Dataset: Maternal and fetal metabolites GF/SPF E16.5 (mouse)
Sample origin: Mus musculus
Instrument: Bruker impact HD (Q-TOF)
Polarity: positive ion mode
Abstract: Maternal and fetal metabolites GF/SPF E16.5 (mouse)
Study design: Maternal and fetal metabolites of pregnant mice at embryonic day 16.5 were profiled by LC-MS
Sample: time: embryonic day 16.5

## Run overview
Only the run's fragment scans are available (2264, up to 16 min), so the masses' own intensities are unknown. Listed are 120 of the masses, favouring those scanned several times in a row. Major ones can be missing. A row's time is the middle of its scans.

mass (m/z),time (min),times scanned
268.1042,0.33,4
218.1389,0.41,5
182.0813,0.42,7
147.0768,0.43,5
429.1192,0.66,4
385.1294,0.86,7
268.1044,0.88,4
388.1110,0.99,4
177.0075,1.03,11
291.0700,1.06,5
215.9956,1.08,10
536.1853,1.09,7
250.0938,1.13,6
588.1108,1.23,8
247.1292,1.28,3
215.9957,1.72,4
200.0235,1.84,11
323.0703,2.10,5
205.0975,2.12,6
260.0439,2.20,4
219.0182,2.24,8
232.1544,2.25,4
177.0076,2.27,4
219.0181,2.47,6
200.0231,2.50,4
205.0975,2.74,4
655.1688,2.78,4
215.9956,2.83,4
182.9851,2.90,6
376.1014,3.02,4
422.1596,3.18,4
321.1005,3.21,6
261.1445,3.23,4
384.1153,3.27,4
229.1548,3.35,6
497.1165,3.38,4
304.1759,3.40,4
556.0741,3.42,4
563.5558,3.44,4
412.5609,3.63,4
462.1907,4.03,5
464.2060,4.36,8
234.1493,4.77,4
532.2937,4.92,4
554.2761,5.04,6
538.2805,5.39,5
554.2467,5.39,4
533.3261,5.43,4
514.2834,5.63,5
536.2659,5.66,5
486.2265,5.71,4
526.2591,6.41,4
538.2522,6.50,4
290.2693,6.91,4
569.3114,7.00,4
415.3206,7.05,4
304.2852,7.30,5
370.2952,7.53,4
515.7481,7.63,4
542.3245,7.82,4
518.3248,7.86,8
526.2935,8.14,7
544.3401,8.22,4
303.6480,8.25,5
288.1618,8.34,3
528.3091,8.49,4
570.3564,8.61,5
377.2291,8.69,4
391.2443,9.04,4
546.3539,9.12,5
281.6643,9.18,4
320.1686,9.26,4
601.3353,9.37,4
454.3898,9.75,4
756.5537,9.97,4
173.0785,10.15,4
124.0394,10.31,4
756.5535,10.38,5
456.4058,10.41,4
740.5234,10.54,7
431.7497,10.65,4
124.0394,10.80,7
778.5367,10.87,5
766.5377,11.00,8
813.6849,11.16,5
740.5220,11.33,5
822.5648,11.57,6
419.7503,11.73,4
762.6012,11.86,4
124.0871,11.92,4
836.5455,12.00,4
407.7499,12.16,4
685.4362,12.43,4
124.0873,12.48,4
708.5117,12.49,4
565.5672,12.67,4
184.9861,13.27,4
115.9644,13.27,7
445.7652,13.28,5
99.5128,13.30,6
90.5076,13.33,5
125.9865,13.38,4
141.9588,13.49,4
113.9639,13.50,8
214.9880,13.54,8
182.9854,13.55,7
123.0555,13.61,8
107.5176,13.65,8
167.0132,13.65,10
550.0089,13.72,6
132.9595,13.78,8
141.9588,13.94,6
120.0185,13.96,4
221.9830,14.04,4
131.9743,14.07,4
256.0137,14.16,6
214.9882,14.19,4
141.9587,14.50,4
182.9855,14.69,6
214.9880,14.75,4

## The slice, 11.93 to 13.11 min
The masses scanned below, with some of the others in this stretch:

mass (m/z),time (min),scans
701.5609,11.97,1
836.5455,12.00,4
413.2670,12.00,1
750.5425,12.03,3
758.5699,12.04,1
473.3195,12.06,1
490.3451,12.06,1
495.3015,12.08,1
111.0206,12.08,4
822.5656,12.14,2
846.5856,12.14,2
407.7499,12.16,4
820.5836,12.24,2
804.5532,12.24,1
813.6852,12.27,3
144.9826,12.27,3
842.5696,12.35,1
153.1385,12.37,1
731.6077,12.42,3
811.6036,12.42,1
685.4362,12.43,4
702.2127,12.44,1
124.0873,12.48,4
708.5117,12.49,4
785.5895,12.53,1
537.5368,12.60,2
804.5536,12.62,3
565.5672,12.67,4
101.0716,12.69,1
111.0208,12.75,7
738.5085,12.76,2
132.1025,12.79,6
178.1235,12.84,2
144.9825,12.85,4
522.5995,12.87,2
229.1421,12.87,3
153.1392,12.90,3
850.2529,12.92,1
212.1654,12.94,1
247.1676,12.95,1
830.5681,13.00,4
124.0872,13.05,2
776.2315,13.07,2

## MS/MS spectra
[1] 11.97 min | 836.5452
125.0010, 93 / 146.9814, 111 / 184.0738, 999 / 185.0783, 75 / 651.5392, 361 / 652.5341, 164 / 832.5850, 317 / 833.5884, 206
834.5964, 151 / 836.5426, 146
Ion C46H79NO10P+, likely [M+H]+ of C46H78NO10P; structure open.

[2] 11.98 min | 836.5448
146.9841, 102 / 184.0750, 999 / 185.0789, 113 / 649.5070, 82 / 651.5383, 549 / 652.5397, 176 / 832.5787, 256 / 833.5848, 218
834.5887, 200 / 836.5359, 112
Ion C46H79NO10P+, likely [M+H]+ of C46H78NO10P; structure open.

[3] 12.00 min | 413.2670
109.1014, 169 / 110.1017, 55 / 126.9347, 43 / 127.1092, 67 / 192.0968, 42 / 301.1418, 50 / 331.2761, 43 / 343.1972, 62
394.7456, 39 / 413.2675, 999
Fragments with one fitting formula: 109.1014 C8H13+.

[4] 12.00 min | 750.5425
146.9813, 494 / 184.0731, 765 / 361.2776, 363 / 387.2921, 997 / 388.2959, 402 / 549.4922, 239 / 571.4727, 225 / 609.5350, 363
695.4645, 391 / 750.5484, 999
Ranked ion formulas (unconfirmed): C41H78NNaO7P+ 0.24.

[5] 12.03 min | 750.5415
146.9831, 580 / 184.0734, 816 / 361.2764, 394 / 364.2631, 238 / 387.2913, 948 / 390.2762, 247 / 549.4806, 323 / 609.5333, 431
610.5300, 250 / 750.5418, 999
Tentative composition C43H77NO7P+. Likely class: Glycerophospholipids.
Peak assignments:
184.0734 = C5H15NO4P+
361.2764 = C26H35N+•
364.2631 = C25H34NO+
387.2913 = C25H39O3+
390.2762 = C20H41NO4P+
610.5300 = C37H73NO3P+
750.5418 = C43H77NO7P+ (precursor)

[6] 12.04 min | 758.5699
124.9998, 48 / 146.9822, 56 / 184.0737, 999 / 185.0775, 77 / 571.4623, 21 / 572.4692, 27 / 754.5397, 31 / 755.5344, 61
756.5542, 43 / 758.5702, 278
Tentatively the lipid PC 34:2 (C42H80NO8P, [M+H]+). The call may need more than this one scan.
Peak assignments:
124.9998 = C2H6O4P+
184.0737 = C5H15NO4P+
758.5702 = C42H81NO8P+ (precursor)

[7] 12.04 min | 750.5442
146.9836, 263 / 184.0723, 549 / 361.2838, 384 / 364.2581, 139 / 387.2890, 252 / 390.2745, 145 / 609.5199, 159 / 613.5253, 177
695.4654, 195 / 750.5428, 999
Tentative composition C43H77NO7P+.

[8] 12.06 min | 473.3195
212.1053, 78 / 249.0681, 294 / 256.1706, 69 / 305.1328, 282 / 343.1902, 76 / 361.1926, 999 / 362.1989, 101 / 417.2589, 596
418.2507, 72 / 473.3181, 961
Ion C29H46O3P+, likely [M+H]+ of C29H45O3P; structure open. Likely class: Benzene and substituted derivatives. A better scan would help confirm this.
Peak assignments:
249.0681 = C13H14O3P+
361.1926 = C21H30O3P+
473.3181 = C29H46O3P+ (precursor)
Candidates for C29H45O3P [M+H]+, with the chance of each:
CC(C)(C)c1ccc(OP(C)(=O)Oc2ccc(C(C)(C)C)cc2C(C)(C)C)c(C(C)(C)C)c1 0.20
bis(2,4-ditert-butylphenyl) methyl phosphite, COP(Oc1ccc(C(C)(C)C)cc1C(C)(C)C)Oc1ccc(C(C)(C)C)cc1C(C)(C)C 0.11
Cc1cc(C(C)(C)C)c(OP(O)Oc2ccc(C(C)(C)C)cc2C(C)(C)C)c(C(C)(C)C)c1 0.09
something else 0.60

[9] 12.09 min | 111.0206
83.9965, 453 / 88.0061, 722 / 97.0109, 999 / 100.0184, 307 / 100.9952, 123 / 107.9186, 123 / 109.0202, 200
Tentative composition C2H8O3P+. A better scan would help confirm this. Much of the strong signal is not assigned to this ion.

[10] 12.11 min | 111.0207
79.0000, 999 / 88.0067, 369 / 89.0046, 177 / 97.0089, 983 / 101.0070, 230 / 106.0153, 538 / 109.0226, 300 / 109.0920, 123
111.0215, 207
Tentative composition C2H8O3P+. A better scan would help confirm this. Much of the strong signal is not assigned to this ion.

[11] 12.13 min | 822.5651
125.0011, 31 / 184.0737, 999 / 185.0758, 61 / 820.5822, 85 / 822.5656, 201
Tentative composition C46H81NO9P+. This ion alone may not settle the call.
Peak assignments:
184.0737 = C5H15NO4P+
822.5656 = C46H81NO9P+ (precursor)

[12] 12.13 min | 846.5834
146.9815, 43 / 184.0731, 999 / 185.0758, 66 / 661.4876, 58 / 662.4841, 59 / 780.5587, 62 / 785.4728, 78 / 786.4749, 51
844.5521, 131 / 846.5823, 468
Ion C45H85NO11P+, likely [M+H]+ of C45H84NO11P; structure open. Likely class: Glycerophospholipids. A better scan would help confirm this.
Peak assignments:
184.0731 = C5H15NO4P+
846.5823 = C45H85NO11P+ (precursor)

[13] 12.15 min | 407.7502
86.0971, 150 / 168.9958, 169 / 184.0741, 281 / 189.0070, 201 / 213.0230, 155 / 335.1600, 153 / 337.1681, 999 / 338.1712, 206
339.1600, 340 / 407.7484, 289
Fragments with one fitting formula: 86.0971 C5H12N+.

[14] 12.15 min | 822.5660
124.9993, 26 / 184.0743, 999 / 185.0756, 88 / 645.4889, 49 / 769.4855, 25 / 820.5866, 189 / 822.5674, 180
Tentative composition C46H81NO9P+. This ion alone may not settle the call.
Peak assignments:
184.0743 = C5H15NO4P+
645.4889 = C43H65O4+
822.5674 = C46H81NO9P+ (precursor)

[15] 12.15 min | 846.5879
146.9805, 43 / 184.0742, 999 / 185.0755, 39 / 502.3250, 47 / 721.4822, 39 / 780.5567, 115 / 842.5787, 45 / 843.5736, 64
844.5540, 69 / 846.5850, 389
Ion C45H85NO11P+, likely [M+H]+ of C45H84NO11P; structure open. Likely class: Glycerophospholipids.
Peak assignments:
184.0742 = C5H15NO4P+
780.5567 = C44H79NO8P+
846.5850 = C45H85NO11P+ (precursor)

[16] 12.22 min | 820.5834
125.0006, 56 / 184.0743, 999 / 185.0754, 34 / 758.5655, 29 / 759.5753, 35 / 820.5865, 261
The ion is C47H83NO8P+. Likely class: Glycerophospholipids. A better scan would help confirm this.
Peak assignments:
125.0006 = C2H6O4P+
184.0743 = C5H15NO4P+
820.5865 = C47H83NO8P+ (precursor)

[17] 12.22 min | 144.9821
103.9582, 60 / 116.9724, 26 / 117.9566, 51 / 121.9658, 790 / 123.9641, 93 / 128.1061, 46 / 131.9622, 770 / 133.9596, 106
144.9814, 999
Likely inorganic or metal-containing ion.

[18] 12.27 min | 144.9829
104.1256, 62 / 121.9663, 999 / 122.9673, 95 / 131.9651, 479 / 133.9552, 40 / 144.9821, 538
Likely inorganic or metal-containing ion. A better scan would help confirm this.

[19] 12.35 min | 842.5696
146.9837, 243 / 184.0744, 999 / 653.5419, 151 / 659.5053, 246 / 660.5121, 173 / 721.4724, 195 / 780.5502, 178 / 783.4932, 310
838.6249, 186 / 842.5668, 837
Tentative composition C49H81NO8P+.

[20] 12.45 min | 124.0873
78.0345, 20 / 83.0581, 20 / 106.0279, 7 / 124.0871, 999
The ion is C6H10N3+.

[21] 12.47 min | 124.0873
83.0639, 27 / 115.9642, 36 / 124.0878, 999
Tentative composition C6H10N3+. A better scan would help confirm this.

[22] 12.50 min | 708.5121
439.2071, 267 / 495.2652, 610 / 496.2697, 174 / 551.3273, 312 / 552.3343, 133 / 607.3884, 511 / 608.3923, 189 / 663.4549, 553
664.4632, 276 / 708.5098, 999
Neutral losses: C2H7N to 663.4549.

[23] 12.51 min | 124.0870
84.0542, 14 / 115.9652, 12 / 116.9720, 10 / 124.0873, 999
Ion C6H10N3+, likely [M+H]+ of C6H9N3; structure open.

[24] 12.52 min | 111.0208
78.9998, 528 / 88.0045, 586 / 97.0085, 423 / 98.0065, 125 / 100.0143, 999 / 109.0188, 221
The ion is C2H8O3P+. A better scan would help confirm this. Much of the strong signal is not assigned to this ion.

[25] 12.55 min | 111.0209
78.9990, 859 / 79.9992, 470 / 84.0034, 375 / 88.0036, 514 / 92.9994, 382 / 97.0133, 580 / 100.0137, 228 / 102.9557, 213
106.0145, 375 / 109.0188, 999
The ion is C2H8O3P+. A better scan would help confirm this. Much of the strong signal is not assigned to this ion.

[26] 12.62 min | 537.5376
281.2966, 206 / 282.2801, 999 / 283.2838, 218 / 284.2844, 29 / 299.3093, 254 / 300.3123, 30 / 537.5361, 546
Ranked ion formulas (unconfirmed): C34H69N2O2+ 0.09.

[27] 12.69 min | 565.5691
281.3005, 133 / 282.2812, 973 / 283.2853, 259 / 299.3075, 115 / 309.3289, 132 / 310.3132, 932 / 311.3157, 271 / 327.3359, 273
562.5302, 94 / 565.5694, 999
Tentative composition C36H73N2O2+. The call may need more than this one scan.

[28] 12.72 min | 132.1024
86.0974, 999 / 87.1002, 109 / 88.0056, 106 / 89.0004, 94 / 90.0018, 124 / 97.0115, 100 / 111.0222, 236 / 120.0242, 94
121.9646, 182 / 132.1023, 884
Tentatively Leucine, CC(C)CC(N)C(=O)O or a related isomer (C6H13NO2, [M+H]+). Likely class: Carboxylic acids and derivatives. A better scan would help confirm this.
Peak assignments:
86.0974 = C5H12N+ (loss of CH2O2)
132.1023 = C6H14NO2+ (precursor)

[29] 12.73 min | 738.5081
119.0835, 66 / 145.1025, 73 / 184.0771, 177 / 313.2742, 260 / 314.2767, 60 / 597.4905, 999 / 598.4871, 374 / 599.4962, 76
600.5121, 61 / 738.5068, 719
The ion is C41H73NO8P+. Likely class: Glycerophospholipids. A better scan would help confirm this.
Peak assignments:
313.2742 = C19H37O3+
597.4905 = C39H65O4+
738.5068 = C41H73NO8P+ (precursor)

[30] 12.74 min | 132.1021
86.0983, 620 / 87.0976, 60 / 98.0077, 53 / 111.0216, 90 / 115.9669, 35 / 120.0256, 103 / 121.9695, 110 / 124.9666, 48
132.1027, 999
The ion is C6H14NO2+. A better scan would help confirm this.

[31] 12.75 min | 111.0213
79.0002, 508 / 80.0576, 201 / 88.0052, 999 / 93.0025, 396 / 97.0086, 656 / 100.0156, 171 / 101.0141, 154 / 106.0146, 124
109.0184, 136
The ion is C2H8O3P+. A better scan would help confirm this. Much of the strong signal is not assigned to this ion.

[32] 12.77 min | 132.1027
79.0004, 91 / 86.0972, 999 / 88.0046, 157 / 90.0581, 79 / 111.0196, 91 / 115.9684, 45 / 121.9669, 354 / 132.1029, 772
Tentatively Leucine, CC(C)CC(N)C(=O)O or a related isomer (C6H13NO2, [M+H]+). Likely class: Carboxylic acids and derivatives. A better scan would help confirm this.
Peak assignments:
86.0972 = C5H12N+ (loss of CH2O2)
132.1029 = C6H14NO2+ (precursor)

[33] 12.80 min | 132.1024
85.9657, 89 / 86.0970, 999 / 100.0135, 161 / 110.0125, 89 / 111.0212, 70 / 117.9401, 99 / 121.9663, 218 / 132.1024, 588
Ion C6H14NO2+, likely [M+H]+ of C6H13NO2; structure open. Likely class: Carboxylic acids and derivatives. A better scan would help confirm this.
Peak assignments:
86.0970 = C5H12N+ (loss of CH2O2)
132.1024 = C6H14NO2+ (precursor)
Candidates for C6H13NO2 [M+H]+, with the chance of each:
Leucine, CC(C)CC(N)C(=O)O 0.23
Isoleucine, CCC(C)C(N)C(=O)O 0.05
something else 0.72

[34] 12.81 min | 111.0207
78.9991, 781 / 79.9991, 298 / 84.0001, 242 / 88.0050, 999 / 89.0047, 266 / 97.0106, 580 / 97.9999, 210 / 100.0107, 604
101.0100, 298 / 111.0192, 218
The ion is C2H8O3P+. A better scan would help confirm this. Much of the strong signal is not assigned to this ion.

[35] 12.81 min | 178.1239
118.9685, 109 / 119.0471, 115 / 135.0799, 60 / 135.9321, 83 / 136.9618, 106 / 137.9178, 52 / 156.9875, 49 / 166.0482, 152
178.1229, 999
The ion is C11H16NO+. A better scan would help confirm this.

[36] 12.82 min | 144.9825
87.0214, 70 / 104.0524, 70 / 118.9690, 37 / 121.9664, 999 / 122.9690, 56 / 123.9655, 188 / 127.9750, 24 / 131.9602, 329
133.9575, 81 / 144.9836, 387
Likely inorganic or metal-containing ion.

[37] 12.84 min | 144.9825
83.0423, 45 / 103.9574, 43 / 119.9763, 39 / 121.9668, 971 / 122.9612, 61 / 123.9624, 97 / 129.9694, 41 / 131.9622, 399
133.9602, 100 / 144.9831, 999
Likely inorganic or metal-containing ion.

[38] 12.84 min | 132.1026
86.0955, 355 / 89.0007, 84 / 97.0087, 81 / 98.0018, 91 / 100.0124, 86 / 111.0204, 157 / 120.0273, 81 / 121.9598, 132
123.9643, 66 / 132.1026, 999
Tentative composition C6H14NO2+. A better scan would help confirm this.

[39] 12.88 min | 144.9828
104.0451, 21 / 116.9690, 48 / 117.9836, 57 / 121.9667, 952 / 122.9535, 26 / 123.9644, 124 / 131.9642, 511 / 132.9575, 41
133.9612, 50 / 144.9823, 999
Likely inorganic or metal-containing ion.

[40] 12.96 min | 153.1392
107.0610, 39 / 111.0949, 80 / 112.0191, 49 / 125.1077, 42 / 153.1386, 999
Tentative composition C9H17N2+. A better scan would help confirm this.

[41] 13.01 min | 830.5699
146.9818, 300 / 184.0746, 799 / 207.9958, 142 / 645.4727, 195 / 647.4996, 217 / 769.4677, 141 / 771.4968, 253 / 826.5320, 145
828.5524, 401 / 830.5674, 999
Tentative composition C48H81NO8P+.

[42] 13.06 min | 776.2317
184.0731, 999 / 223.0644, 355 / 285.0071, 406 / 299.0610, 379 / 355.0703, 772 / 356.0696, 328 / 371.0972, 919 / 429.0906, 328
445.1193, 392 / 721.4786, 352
No annotation.

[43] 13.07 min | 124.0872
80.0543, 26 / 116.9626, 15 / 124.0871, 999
Tentative composition C6H10N3+. Possibly formed in the source.

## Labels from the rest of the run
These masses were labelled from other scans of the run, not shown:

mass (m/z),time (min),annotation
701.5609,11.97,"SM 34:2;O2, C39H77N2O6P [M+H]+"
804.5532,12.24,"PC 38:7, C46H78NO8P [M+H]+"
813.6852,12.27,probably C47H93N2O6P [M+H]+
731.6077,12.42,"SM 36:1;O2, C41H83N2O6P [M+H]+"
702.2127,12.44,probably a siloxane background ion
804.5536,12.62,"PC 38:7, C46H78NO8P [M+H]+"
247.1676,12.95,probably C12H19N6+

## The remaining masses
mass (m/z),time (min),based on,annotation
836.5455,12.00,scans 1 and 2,probably C46H78NO10P [M+H]+
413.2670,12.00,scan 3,unknown
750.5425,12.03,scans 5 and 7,tentatively C43H77NO7P+
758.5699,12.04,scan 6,"tentatively PC 34:2, C42H80NO8P [M+H]+"
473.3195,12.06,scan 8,probably C29H45O3P [M+H]+
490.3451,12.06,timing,probably [M+NH4]+ of the molecule that gives 473.3195 (C29H45O3P)
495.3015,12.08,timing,probably [M+Na]+ of the molecule that gives 473.3195 (C29H45O3P)
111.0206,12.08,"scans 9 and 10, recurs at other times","tentatively C2H8O3P+ (the spectrum may be mixed) (perhaps background, or a peak's tail)"
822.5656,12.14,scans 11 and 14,tentatively C46H81NO9P+
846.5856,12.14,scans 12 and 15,probably C45H84NO11P [M+H]+
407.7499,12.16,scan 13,unknown
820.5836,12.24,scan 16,probably C47H83NO8P+
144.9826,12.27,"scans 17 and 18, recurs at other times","probably an inorganic or metal-containing ion (perhaps background, or a peak's tail)"
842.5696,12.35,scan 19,tentatively C49H81NO8P+
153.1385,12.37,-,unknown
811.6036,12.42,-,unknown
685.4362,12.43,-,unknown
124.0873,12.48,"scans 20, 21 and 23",probably C6H9N3 [M+H]+
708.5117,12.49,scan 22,unknown
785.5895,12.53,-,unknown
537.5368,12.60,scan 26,unknown
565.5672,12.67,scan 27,tentatively C36H73N2O2+
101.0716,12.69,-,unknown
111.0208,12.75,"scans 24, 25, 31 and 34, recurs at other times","probably C2H8O3P+ (the spectrum may be mixed) (perhaps background, or a peak's tail)"
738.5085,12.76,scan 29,probably C41H73NO8P+
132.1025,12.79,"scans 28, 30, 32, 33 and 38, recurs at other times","tentatively Leucine or an isomer, C6H13NO2 [M+H]+ (perhaps background, or a peak's tail)"
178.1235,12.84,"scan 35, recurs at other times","probably C11H16NO+ (perhaps background, or a peak's tail)"
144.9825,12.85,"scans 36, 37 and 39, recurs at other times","probably an inorganic or metal-containing ion (perhaps background, or a peak's tail)"
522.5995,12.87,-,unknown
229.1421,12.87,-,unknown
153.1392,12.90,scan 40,tentatively C9H17N2+
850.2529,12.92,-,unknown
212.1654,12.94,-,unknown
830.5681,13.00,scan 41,tentatively C48H81NO8P+
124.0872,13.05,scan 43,tentatively C6H10N3+
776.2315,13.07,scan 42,unknown

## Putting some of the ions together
- At 12.06 min, 3 masses probably come from one molecule, C29H45O3P: 473.3195 [M+H]+, 495.3015 [M+Na]+ and 490.3451 [M+NH4]+.